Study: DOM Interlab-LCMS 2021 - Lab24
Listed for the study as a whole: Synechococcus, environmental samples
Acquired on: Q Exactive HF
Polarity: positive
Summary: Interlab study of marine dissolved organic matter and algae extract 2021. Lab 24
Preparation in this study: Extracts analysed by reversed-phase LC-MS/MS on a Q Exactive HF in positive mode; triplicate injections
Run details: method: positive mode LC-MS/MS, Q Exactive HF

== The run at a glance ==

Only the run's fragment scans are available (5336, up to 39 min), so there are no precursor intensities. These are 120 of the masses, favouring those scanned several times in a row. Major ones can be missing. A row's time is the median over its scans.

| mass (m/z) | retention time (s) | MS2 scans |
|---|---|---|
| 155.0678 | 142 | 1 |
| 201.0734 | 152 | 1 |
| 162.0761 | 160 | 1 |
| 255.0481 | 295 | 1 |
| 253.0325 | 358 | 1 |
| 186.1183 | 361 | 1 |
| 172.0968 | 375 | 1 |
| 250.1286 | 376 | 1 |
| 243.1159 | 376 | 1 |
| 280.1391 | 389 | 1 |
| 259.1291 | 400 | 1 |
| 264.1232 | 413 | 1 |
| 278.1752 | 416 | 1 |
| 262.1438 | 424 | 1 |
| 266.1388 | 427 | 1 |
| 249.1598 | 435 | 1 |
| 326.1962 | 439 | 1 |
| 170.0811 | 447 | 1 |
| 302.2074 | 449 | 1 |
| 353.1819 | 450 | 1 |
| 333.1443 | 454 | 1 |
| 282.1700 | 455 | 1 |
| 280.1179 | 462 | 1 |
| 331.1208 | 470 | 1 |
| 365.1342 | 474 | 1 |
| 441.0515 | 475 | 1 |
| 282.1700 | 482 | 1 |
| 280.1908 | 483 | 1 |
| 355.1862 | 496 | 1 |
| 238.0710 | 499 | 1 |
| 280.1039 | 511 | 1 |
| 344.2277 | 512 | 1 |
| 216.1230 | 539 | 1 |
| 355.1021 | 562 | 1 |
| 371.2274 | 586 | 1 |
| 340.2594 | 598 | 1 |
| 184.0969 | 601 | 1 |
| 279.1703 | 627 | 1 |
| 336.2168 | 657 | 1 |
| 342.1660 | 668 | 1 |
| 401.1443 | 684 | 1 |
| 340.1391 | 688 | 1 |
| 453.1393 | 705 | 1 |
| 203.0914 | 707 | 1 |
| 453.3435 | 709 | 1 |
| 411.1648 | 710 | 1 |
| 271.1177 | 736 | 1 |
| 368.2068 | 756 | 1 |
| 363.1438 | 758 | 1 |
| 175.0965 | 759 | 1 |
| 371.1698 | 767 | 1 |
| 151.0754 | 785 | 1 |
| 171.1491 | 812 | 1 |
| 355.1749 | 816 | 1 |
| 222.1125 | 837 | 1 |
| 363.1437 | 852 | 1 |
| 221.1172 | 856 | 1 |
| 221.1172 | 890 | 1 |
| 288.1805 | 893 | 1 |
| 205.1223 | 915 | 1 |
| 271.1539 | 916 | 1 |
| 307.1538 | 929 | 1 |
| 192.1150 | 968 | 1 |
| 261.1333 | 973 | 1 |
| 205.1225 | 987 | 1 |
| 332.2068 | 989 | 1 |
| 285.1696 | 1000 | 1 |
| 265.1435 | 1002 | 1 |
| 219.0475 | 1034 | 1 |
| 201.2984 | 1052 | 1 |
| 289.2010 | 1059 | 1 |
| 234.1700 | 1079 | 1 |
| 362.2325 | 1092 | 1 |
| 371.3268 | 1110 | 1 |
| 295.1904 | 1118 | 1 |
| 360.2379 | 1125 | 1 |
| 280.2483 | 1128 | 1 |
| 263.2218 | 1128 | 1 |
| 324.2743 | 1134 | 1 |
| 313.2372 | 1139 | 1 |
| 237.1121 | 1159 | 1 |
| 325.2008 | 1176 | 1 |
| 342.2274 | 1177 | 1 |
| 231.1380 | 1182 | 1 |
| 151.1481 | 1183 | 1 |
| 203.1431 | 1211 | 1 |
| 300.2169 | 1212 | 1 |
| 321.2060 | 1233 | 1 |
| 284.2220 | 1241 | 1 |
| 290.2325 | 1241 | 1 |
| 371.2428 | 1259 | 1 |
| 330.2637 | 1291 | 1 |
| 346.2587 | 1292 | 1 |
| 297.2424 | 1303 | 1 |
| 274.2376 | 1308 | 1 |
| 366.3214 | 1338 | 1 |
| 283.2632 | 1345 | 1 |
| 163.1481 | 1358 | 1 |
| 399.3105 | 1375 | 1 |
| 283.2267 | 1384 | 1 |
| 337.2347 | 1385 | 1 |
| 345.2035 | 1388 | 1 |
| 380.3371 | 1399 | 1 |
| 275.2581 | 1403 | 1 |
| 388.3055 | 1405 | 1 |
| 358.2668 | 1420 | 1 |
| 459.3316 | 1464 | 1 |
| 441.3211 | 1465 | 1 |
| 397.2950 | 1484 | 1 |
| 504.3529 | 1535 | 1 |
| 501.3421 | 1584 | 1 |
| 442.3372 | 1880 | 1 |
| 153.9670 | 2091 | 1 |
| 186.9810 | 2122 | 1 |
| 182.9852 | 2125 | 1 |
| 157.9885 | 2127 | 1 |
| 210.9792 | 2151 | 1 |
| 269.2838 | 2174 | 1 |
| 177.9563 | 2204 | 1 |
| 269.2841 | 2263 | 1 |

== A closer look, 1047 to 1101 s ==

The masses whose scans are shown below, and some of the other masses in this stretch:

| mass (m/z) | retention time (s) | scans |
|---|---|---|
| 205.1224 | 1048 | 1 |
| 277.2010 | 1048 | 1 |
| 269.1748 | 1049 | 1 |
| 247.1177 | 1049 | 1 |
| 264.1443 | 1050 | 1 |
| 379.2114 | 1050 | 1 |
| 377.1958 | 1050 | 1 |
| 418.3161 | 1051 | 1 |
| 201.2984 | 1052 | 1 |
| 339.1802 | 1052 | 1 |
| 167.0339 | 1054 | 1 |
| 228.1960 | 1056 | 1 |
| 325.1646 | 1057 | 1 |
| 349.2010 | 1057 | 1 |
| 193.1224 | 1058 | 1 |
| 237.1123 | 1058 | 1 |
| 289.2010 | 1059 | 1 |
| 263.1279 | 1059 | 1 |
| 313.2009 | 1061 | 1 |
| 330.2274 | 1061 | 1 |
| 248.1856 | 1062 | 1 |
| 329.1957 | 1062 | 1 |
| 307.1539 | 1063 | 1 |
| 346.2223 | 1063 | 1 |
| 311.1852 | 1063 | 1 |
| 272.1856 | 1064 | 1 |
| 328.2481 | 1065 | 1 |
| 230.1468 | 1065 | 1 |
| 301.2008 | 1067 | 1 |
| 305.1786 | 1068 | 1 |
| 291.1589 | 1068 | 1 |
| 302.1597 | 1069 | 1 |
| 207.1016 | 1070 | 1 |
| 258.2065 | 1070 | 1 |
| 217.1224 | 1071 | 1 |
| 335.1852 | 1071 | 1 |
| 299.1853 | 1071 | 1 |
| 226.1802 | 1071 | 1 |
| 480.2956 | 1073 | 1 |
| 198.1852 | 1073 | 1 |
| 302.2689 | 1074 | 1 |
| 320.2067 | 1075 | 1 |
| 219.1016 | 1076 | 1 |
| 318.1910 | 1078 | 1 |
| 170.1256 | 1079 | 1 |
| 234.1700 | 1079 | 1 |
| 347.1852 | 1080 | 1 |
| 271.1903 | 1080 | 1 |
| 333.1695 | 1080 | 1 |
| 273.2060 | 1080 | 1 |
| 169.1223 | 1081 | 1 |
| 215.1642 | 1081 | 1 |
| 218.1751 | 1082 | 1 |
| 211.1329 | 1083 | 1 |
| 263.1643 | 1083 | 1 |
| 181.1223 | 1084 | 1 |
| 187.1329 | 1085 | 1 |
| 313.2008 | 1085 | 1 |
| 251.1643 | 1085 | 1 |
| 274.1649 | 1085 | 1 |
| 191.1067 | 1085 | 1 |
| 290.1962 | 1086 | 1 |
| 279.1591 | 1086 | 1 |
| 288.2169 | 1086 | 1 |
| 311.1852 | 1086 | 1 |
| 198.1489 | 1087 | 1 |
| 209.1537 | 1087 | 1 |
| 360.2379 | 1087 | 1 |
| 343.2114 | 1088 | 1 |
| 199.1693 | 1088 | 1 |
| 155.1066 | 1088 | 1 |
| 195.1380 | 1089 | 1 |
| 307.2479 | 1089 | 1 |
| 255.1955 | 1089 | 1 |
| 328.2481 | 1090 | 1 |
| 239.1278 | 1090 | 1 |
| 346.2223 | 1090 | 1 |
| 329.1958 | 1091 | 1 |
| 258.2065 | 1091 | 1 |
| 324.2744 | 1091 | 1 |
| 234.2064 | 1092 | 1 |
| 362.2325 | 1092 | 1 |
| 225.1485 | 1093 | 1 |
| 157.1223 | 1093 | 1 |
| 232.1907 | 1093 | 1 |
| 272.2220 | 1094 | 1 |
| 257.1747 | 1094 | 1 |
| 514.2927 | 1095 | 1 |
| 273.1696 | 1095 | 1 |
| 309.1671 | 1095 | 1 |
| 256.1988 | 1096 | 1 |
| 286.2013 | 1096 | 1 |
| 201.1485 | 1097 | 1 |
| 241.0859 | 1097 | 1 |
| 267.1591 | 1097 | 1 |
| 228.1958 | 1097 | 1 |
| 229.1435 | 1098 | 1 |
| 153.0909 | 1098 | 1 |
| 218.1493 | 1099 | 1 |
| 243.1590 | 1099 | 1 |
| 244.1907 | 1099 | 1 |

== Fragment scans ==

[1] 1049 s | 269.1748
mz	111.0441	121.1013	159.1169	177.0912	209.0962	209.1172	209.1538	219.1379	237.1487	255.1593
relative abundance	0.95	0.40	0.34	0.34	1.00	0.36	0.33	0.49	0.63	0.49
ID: Composition C15H25O4+; not identified further.
Peak formulas, by exact mass:
255.1593 = C14H23O4+
237.1487 = C14H21O3+
219.1379 = C14H19O2+
209.1538 = C13H21O2+
209.1172 = C12H17O3+
159.1169 = C12H15+
121.1013 = C9H13+
111.0441 = C6H7O2+

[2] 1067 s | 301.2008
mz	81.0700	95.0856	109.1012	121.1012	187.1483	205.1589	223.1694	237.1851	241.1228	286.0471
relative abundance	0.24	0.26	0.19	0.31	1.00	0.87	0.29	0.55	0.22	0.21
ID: Likely formula C16H28O5 ([M+H]+, ion C16H29O5+).
Peak formulas, by exact mass:
237.1851 = C15H25O2+
223.1694 = C14H23O2+
205.1589 = C14H21O+
187.1483 = C14H19+
121.1012 = C9H13+
109.1012 = C8H13+
95.0856 = C7H11+
81.0700 = C6H9+

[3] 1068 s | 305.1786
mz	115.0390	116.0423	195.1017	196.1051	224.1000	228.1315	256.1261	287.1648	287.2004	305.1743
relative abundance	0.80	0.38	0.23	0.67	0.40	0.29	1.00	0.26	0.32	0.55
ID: Tentative composition C14H26NO6+. What was isolated is the M+1 isotope of that ion.

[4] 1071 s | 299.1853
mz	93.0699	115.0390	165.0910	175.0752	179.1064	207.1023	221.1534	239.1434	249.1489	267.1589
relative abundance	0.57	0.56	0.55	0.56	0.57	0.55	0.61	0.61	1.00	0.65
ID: Likely formula C16H26O5 ([M+H]+, ion C16H27O5+).
Peak formulas, by exact mass:
267.1589 = C15H23O4+
249.1489 = C15H21O3+
221.1534 = C14H21O2+
179.1064 = C11H15O2+
165.0910 = C10H13O2+
115.0390 = C5H7O3+
93.0699 = C7H9+

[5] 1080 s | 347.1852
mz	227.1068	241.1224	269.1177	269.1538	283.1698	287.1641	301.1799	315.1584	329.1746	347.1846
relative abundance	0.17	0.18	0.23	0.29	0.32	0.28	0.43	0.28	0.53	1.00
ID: Composition C20H27O5+; not identified further.
Peak formulas, by exact mass:
347.1846 = precursor
329.1746 = C20H25O4+
315.1584 = C19H23O4+
301.1799 = C19H25O3+
287.1641 = C18H23O3+
283.1698 = C19H23O2+
269.1538 = C18H21O2+
269.1177 = C17H17O3+
241.1224 = C16H17O2+
227.1068 = C15H15O2+

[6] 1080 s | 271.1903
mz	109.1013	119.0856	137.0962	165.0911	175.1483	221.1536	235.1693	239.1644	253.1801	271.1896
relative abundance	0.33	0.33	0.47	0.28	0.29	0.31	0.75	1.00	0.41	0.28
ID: Likely formula C15H26O4 ([M+H]+, ion C15H27O4+).
Peak formulas, by exact mass:
271.1896 = precursor
253.1801 = C15H25O3+
239.1644 = C14H23O3+
235.1693 = C15H23O2+
221.1536 = C14H21O2+
175.1483 = C13H19+
137.0962 = C9H13O+
119.0856 = C9H11+
109.1013 = C8H13+

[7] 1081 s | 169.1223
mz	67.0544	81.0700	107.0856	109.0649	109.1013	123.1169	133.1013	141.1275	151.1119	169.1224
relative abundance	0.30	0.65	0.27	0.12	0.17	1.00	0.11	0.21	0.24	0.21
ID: Composition C10H17O2+; not identified further.
Peak formulas, by exact mass:
169.1224 = precursor
151.1119 = C10H15O+
141.1275 = C9H17O+
133.1013 = C10H13+
123.1169 = C9H15+
109.1013 = C8H13+
109.0649 = C7H9O+
107.0856 = C8H11+
81.0700 = C6H9+
67.0544 = C5H7+

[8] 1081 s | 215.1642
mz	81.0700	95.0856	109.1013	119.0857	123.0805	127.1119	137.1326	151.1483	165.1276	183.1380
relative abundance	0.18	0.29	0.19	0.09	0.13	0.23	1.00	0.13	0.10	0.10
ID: Likely formula C12H22O3 ([M+H]+, ion C12H23O3+).
Peak formulas, by exact mass:
183.1380 = C11H19O2+
165.1276 = C11H17O+
151.1483 = C11H19+
137.1326 = C10H17+
127.1119 = C8H15O+
119.0857 = C9H11+
109.1013 = C8H13+
95.0856 = C7H11+
81.0700 = C6H9+

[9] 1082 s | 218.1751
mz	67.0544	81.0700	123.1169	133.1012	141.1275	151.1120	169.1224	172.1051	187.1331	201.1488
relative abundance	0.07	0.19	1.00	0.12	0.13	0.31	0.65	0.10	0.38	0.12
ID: Composition C11H24NO3+; not identified further.
Peak formulas, by exact mass:
201.1488 = C11H21O3+
187.1331 = C10H19O3+
169.1224 = C10H17O2+
151.1120 = C10H15O+
141.1275 = C9H17O+
133.1012 = C10H13+
123.1169 = C9H15+
81.0700 = C6H9+
67.0544 = C5H7+

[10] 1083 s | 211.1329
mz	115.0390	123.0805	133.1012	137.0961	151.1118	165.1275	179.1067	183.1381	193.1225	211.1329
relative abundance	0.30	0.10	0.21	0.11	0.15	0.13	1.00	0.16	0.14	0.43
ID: Composition C12H19O3+; not identified further.
Peak formulas, by exact mass:
211.1329 = precursor
193.1225 = C12H17O2+
183.1381 = C11H19O2+
179.1067 = C11H15O2+
165.1275 = C11H17O+
151.1118 = C10H15O+
137.0961 = C9H13O+
133.1012 = C10H13+
123.0805 = C8H11O+
115.0390 = C5H7O3+

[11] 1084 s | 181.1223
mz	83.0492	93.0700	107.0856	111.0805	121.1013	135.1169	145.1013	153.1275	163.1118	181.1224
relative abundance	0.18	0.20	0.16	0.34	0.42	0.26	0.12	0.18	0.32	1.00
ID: Composition C11H17O2+; not identified further.
Peak formulas, by exact mass:
181.1224 = precursor
163.1118 = C11H15O+
153.1275 = C10H17O+
145.1013 = C11H13+
135.1169 = C10H15+
121.1013 = C9H13+
111.0805 = C7H11O+
107.0856 = C8H11+
93.0700 = C7H9+
83.0492 = C5H7O+

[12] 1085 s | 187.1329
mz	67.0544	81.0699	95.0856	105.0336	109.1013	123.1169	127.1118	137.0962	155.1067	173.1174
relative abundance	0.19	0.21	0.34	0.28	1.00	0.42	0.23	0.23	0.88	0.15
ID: Composition C10H19O3+; not identified further.
Peak formulas, by exact mass:
173.1174 = C9H17O3+
155.1067 = C9H15O2+
137.0962 = C9H13O+
127.1118 = C8H15O+
123.1169 = C9H15+
109.1013 = C8H13+
95.0856 = C7H11+
81.0699 = C6H9+
67.0544 = C5H7+

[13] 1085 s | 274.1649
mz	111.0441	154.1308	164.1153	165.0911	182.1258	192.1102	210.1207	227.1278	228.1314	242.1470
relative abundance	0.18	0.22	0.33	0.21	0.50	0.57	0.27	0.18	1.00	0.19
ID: Low-mass fragments fit 111.0441 C6H7O2+. Formula: undetermined. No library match.

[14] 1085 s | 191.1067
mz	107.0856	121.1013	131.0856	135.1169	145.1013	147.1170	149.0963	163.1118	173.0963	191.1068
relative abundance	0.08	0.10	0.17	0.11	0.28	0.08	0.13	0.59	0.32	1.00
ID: Composition C12H15O2+; not identified further.
Peak formulas, by exact mass:
191.1068 = precursor
173.0963 = C12H13O+
163.1118 = C11H15O+
149.0963 = C10H13O+
147.1170 = C11H15+
145.1013 = C11H13+
135.1169 = C10H15+
131.0856 = C10H11+
121.1013 = C9H13+
107.0856 = C8H11+

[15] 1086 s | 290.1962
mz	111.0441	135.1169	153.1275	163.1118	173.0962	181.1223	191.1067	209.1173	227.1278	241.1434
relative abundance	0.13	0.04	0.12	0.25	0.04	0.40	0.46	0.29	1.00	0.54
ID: Likely formula C14H24O5 ([M+NH4]+, ion C14H28NO5+).
Peak formulas, by exact mass:
241.1434 = C13H21O4+
227.1278 = C12H19O4+
209.1173 = C12H17O3+
191.1067 = C12H15O2+
181.1223 = C11H17O2+
163.1118 = C11H15O+
153.1275 = C10H17O+
135.1169 = C10H15+
111.0441 = C6H7O2+

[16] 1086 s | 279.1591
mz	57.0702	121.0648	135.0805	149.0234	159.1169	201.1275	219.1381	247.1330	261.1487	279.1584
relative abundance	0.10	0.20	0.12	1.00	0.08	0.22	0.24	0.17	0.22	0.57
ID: Composition C16H23O4+; not identified further.
Peak formulas, by exact mass:
279.1584 = precursor
261.1487 = C16H21O3+
247.1330 = C15H19O3+
219.1381 = C14H19O2+
201.1275 = C14H17O+
159.1169 = C12H15+
149.0234 = C8H5O3+
135.0805 = C9H11O+
121.0648 = C8H9O+
57.0702 = C4H9+

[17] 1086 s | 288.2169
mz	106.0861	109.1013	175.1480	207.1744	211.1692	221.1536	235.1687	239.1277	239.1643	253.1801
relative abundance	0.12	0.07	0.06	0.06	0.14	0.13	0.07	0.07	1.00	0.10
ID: Likely formula C15H26O4 ([M+NH4]+, ion C15H30NO4+).
Peak formulas, by exact mass:
253.1801 = C15H25O3+
239.1643 = C14H23O3+
235.1687 = C15H23O2+
221.1536 = C14H21O2+
211.1692 = C13H23O2+
207.1744 = C14H23O+
175.1480 = C13H19+
109.1013 = C8H13+

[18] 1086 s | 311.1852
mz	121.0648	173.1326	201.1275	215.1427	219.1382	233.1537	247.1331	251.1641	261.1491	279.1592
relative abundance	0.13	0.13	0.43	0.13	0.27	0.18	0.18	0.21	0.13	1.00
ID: Composition C17H27O5+; not identified further.
Peak formulas, by exact mass:
279.1592 = C16H23O4+
261.1491 = C16H21O3+
251.1641 = C15H23O3+
247.1331 = C15H19O3+
233.1537 = C15H21O2+
219.1382 = C14H19O2+
215.1427 = C15H19O+
201.1275 = C14H17O+
173.1326 = C13H17+
121.0648 = C8H9O+

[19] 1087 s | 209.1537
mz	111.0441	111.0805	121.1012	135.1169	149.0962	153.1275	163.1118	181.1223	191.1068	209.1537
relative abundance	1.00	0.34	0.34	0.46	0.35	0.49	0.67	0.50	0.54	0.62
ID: Composition C13H21O2+; not identified further.
Peak formulas, by exact mass:
209.1537 = precursor
181.1223 = C11H17O2+
163.1118 = C11H15O+
153.1275 = C10H17O+
149.0962 = C10H13O+
135.1169 = C10H15+
121.1012 = C9H13+
111.0805 = C7H11O+
111.0441 = C6H7O2+

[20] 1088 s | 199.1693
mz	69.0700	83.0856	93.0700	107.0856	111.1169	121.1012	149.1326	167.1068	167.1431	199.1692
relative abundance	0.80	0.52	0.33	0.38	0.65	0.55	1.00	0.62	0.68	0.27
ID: Composition C12H23O2+; not identified further.
Peak formulas, by exact mass:
199.1692 = precursor
167.1431 = C11H19O+
149.1326 = C11H17+
121.1012 = C9H13+
111.1169 = C8H15+
107.0856 = C8H11+
93.0700 = C7H9+
83.0856 = C6H11+
69.0700 = C5H9+

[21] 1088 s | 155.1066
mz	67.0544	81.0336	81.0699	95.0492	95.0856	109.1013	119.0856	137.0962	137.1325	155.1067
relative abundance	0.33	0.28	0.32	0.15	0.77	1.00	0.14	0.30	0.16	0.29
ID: Composition C9H15O2+; not identified further.
Peak formulas, by exact mass:
155.1067 = precursor
137.0962 = C9H13O+
119.0856 = C9H11+
109.1013 = C8H13+
95.0856 = C7H11+
95.0492 = C6H7O+
81.0699 = C6H9+
81.0336 = C5H5O+
67.0544 = C5H7+

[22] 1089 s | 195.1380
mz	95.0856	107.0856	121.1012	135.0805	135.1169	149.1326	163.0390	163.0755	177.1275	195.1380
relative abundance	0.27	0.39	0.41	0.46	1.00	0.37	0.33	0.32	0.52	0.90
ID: Composition C12H19O2+; not identified further.
Peak formulas, by exact mass:
195.1380 = precursor
177.1275 = C12H17O+
149.1326 = C11H17+
135.1169 = C10H15+
135.0805 = C9H11O+
121.1012 = C9H13+
107.0856 = C8H11+
95.0856 = C7H11+

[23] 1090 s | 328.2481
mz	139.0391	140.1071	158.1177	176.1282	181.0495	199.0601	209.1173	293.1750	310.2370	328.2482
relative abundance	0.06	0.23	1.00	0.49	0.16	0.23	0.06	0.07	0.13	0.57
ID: Likely CC(C)CC1NC(=O)CCCCCCCC(C)OC(=O)CC1O or a close isomer (C18H33NO4, [M+H]+).
Peak formulas, by exact mass:
328.2482 = precursor
310.2370 = C18H32NO3+
176.1282 = C8H18NO3+
158.1177 = C8H16NO2+
140.1071 = C8H14NO+
139.0391 = C7H7O3+

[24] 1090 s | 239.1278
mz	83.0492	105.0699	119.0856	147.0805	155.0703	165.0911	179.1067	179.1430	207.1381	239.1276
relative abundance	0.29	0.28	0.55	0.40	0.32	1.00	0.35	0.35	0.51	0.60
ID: Likely formula C13H18O4 ([M+H]+, ion C13H19O4+).
Peak formulas, by exact mass:
239.1276 = precursor
179.1067 = C11H15O2+
165.0911 = C10H13O2+
155.0703 = C8H11O3+
147.0805 = C10H11O+
119.0856 = C9H11+
105.0699 = C8H9+
83.0492 = C5H7O+

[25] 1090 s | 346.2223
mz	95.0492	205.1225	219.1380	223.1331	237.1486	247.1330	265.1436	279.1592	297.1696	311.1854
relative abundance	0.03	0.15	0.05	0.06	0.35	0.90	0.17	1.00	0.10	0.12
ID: Composition C17H32NO6+; not identified further.
Peak formulas, by exact mass:
311.1854 = C17H27O5+
297.1696 = C16H25O5+
279.1592 = C16H23O4+
265.1436 = C15H21O4+
247.1330 = C15H19O3+
237.1486 = C14H21O3+
219.1380 = C14H19O2+

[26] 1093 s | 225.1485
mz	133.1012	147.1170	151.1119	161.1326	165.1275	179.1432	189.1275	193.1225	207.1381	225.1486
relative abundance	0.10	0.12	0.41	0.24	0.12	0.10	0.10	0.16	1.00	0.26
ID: Composition C13H21O3+; not identified further.
Peak formulas, by exact mass:
225.1486 = precursor
207.1381 = C13H19O2+
193.1225 = C12H17O2+
189.1275 = C13H17O+
179.1432 = C12H19O+
165.1275 = C11H17O+
161.1326 = C12H17+
151.1119 = C10H15O+
147.1170 = C11H15+
133.1012 = C10H13+

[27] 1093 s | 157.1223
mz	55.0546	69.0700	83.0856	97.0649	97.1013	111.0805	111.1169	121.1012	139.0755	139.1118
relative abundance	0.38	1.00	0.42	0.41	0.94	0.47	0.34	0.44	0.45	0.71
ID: Composition C9H17O2+; not identified further.
Peak formulas, by exact mass:
139.1118 = C9H15O+
121.1012 = C9H13+
111.1169 = C8H15+
111.0805 = C7H11O+
97.1013 = C7H13+
97.0649 = C6H9O+
83.0856 = C6H11+
69.0700 = C5H9+
55.0546 = C4H7+

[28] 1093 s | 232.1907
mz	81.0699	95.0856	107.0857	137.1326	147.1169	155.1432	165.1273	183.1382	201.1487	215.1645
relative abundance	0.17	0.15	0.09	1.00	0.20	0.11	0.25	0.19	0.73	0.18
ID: Composition C12H26NO3+; not identified further.
Peak formulas, by exact mass:
215.1645 = C12H23O3+
201.1487 = C11H21O3+
183.1382 = C11H19O2+
165.1273 = C11H17O+
155.1432 = C10H19O+
147.1169 = C11H15+
137.1326 = C10H17+
107.0857 = C8H11+
95.0856 = C7H11+
81.0699 = C6H9+

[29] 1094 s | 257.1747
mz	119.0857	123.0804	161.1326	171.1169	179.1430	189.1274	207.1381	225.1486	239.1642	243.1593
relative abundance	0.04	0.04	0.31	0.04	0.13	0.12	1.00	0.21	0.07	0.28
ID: Composition C14H25O4+; not identified further.
Peak formulas, by exact mass:
243.1593 = C13H23O4+
239.1642 = C14H23O3+
225.1486 = C13H21O3+
207.1381 = C13H19O2+
189.1274 = C13H17O+
179.1430 = C12H19O+
171.1169 = C13H15+
161.1326 = C12H17+
123.0804 = C8H11O+
119.0857 = C9H11+

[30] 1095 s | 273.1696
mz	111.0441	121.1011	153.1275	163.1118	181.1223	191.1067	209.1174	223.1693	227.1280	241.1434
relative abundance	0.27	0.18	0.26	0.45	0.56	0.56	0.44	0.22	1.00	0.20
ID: Likely formula C14H24O5 ([M+H]+, ion C14H25O5+).
Peak formulas, by exact mass:
241.1434 = C13H21O4+
227.1280 = C12H19O4+
209.1174 = C12H17O3+
191.1067 = C12H15O2+
181.1223 = C11H17O2+
163.1118 = C11H15O+
153.1275 = C10H17O+
121.1011 = C9H13+
111.0441 = C6H7O2+

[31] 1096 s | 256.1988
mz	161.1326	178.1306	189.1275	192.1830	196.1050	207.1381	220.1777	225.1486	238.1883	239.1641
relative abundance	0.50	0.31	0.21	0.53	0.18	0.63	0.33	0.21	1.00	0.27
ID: Mass differences fit H2O to 238.1883, 2 H2O to 220.1777, CH2O2 + H2O to 192.1830. Formula: undetermined. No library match.

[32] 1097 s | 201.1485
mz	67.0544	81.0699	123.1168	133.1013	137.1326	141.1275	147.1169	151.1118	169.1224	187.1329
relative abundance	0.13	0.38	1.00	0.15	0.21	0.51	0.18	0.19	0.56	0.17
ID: Composition C11H21O3+; not identified further.
Peak formulas, by exact mass:
187.1329 = C10H19O3+
169.1224 = C10H17O2+
151.1118 = C10H15O+
147.1169 = C11H15+
141.1275 = C9H17O+
137.1326 = C10H17+
133.1013 = C10H13+
123.1168 = C9H15+
81.0699 = C6H9+
67.0544 = C5H7+

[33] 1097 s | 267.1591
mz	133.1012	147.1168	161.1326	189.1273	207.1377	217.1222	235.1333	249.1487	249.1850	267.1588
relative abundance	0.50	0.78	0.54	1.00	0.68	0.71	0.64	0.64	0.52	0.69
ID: Composition C15H23O4+; not identified further.
Peak formulas, by exact mass:
267.1588 = precursor
249.1487 = C15H21O3+
235.1333 = C14H19O3+
217.1222 = C14H17O2+
207.1377 = C13H19O2+
189.1273 = C13H17O+
161.1326 = C12H17+
147.1168 = C11H15+
133.1012 = C10H13+

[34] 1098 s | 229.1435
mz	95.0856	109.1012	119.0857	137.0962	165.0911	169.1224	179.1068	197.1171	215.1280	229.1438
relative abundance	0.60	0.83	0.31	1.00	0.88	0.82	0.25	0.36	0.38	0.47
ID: Composition C12H21O4+; not identified further.
Peak formulas, by exact mass:
229.1438 = precursor
215.1280 = C11H19O4+
197.1171 = C11H17O3+
179.1068 = C11H15O2+
169.1224 = C10H17O2+
165.0911 = C10H13O2+
137.0962 = C9H13O+
119.0857 = C9H11+
109.1012 = C8H13+
95.0856 = C7H11+

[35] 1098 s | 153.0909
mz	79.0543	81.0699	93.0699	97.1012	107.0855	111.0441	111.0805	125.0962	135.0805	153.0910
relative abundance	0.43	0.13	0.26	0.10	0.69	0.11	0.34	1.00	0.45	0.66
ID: Composition C9H13O2+; not identified further. May be an in-source fragment.
Peak formulas, by exact mass:
153.0910 = precursor
135.0805 = C9H11O+
125.0962 = C8H13O+
111.0805 = C7H11O+
111.0441 = C6H7O2+
107.0855 = C8H11+
97.1012 = C7H13+
93.0699 = C7H9+
81.0699 = C6H9+
79.0543 = C6H7+

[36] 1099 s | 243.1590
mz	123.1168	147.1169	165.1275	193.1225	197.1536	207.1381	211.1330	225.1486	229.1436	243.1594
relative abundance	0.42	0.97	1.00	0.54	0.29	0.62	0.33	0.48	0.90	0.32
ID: Composition C13H23O4+; not identified further.
Peak formulas, by exact mass:
243.1594 = precursor
229.1436 = C12H21O4+
225.1486 = C13H21O3+
211.1330 = C12H19O3+
207.1381 = C13H19O2+
197.1536 = C12H21O2+
193.1225 = C12H17O2+
165.1275 = C11H17O+
147.1169 = C11H15+
123.1168 = C9H15+

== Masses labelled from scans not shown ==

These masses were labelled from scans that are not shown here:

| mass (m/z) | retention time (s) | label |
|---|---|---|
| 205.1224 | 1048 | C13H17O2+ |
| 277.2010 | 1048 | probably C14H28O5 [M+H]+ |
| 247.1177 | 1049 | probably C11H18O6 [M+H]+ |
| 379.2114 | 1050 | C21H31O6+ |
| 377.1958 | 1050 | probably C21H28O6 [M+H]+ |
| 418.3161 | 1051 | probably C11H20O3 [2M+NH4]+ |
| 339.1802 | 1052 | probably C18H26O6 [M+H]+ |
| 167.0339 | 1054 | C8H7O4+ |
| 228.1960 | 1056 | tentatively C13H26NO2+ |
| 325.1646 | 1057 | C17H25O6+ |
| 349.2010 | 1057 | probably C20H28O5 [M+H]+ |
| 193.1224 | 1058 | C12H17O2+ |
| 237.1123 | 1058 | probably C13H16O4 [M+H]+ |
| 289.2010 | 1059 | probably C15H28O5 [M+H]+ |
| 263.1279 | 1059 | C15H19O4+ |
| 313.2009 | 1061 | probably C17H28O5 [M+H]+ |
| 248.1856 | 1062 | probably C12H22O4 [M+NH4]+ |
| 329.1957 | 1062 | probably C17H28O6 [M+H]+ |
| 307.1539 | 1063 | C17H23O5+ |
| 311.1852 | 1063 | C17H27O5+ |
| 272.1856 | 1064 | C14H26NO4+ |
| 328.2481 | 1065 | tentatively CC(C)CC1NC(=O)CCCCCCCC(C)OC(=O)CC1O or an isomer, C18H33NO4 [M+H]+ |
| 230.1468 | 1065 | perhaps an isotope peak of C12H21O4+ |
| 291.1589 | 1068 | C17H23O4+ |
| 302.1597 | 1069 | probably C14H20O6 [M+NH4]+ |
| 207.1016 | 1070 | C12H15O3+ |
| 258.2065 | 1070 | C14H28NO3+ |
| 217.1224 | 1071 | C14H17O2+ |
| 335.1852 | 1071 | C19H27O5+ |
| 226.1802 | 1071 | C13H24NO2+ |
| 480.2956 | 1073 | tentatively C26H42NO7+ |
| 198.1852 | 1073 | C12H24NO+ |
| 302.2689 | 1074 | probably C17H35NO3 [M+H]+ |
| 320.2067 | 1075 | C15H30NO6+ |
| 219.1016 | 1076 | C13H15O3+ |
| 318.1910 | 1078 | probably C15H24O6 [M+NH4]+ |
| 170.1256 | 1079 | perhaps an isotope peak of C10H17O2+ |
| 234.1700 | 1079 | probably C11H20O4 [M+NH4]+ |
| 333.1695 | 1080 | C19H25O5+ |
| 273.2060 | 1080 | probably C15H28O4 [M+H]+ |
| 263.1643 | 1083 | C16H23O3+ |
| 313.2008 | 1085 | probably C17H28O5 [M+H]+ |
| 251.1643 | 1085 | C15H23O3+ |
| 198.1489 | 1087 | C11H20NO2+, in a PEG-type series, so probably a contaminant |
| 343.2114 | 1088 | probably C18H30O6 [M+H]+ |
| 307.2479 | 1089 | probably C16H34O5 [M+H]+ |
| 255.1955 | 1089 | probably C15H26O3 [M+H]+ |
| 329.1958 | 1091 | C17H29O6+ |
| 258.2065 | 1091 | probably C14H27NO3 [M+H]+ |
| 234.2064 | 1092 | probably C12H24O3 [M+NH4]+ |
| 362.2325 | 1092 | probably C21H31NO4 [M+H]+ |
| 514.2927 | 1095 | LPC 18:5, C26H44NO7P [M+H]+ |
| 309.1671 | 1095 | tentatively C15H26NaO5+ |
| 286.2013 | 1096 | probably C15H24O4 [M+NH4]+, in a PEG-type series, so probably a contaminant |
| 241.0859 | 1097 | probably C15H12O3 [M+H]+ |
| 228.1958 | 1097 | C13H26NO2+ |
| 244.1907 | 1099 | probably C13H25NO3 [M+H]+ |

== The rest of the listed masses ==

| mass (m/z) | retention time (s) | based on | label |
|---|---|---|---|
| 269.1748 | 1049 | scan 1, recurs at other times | C15H25O4+ (perhaps background, or a peak's tail) |
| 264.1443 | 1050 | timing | probably [M+NH4]+ of the molecule that gives 247.1177 (C11H18O6) |
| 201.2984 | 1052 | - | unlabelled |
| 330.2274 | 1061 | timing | probably [M+NH4]+ of the molecule that gives 313.2009 (C17H28O5) |
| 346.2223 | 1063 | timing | probably [M+NH4]+ of the molecule that gives 329.1957 (C17H28O6) |
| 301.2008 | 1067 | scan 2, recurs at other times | probably C16H28O5 [M+H]+ (perhaps background, or a peak's tail) |
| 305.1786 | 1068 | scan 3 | perhaps an isotope peak of C14H26NO6+ |
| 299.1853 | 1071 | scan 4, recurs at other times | probably C16H26O5 [M+H]+ (perhaps background, or a peak's tail) |
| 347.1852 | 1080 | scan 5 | C20H27O5+ |
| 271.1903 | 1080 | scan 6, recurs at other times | probably C15H26O4 [M+H]+ (perhaps background, or a peak's tail) |
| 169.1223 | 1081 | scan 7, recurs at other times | C10H17O2+ (perhaps background, or a peak's tail) |
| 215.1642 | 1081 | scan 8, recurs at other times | probably C12H22O3 [M+H]+ (perhaps background, or a peak's tail) |
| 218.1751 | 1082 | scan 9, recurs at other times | C11H24NO3+ (perhaps background, or a peak's tail) |
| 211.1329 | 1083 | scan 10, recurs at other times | C12H19O3+ (perhaps background, or a peak's tail) |
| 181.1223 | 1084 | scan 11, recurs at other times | C11H17O2+ (perhaps background, or a peak's tail) |
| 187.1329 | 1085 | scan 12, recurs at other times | C10H19O3+ (perhaps background, or a peak's tail) |
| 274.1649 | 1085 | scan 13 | unlabelled |
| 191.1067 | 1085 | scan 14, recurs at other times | C12H15O2+ (perhaps background, or a peak's tail) |
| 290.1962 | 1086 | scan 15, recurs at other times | probably C14H24O5 [M+NH4]+ (perhaps background, or a peak's tail) |
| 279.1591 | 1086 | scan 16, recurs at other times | C16H23O4+ (perhaps background, or a peak's tail) |
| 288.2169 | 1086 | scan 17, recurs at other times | probably C15H26O4 [M+NH4]+ (perhaps background, or a peak's tail) |
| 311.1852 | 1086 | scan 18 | C17H27O5+ |
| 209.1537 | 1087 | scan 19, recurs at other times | C13H21O2+ (perhaps background, or a peak's tail) |
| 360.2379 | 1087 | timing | probably [M+NH4]+ of the molecule that gives 343.2114 (C18H30O6) |
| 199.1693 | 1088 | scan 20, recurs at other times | C12H23O2+ (perhaps background, or a peak's tail) |
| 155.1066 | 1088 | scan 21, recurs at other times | C9H15O2+ (perhaps background, or a peak's tail) |
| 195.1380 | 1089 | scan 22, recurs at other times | C12H19O2+ (perhaps background, or a peak's tail) |
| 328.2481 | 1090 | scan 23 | likely CC(C)CC1NC(=O)CCCCCCCC(C)OC(=O)CC1O or an isomer, C18H33NO4 [M+H]+ |
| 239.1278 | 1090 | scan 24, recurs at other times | probably C13H18O4 [M+H]+ (perhaps background, or a peak's tail) |
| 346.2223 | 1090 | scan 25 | C17H32NO6+ |
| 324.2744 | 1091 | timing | probably [M+NH4]+ of the molecule that gives 307.2479 (C16H34O5) |
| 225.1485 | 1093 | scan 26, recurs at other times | C13H21O3+ (perhaps background, or a peak's tail) |
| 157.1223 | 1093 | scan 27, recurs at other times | C9H17O2+ (perhaps background, or a peak's tail) |
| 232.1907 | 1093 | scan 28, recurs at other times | C12H26NO3+ (perhaps background, or a peak's tail) |
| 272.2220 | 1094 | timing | probably [M+NH4]+ of the molecule that gives 255.1955 (C15H26O3) |
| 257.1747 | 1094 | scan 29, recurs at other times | C14H25O4+ (perhaps background, or a peak's tail) |
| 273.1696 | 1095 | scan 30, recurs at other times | probably C14H24O5 [M+H]+ (perhaps background, or a peak's tail) |
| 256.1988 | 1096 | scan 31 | unlabelled |
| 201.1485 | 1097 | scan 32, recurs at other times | C11H21O3+ (perhaps background, or a peak's tail) |
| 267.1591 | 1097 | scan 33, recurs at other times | C15H23O4+ (perhaps background, or a peak's tail) |
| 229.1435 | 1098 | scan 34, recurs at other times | C12H21O4+ (perhaps background, or a peak's tail) |
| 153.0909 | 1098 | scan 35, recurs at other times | C9H13O2+ (perhaps background, or a peak's tail) |
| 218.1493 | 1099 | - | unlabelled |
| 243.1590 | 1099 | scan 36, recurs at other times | C13H23O4+ (perhaps background, or a peak's tail) |

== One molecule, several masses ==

- At 1049 s, 2 masses probably come from one molecule, C11H18O6: 247.1177 [M+H]+ and 264.1443 [M+NH4]+.
- At 1061 s, 2 masses probably come from one molecule, C17H28O5: 313.2009 [M+H]+ and 330.2274 [M+NH4]+.
- At 1062 s, 2 masses probably come from one molecule, C17H28O6: 329.1957 [M+H]+ and 346.2223 [M+NH4]+.
- At 1088 s, 2 masses probably come from one molecule, C18H30O6: 343.2114 [M+H]+ and 360.2379 [M+NH4]+.
- At 1089 s, 2 masses probably come from one molecule, C16H34O5: 307.2479 [M+H]+ and 324.2744 [M+NH4]+.
- At 1089 s, 2 masses probably come from one molecule, C15H26O3: 255.1955 [M+H]+ and 272.2220 [M+NH4]+.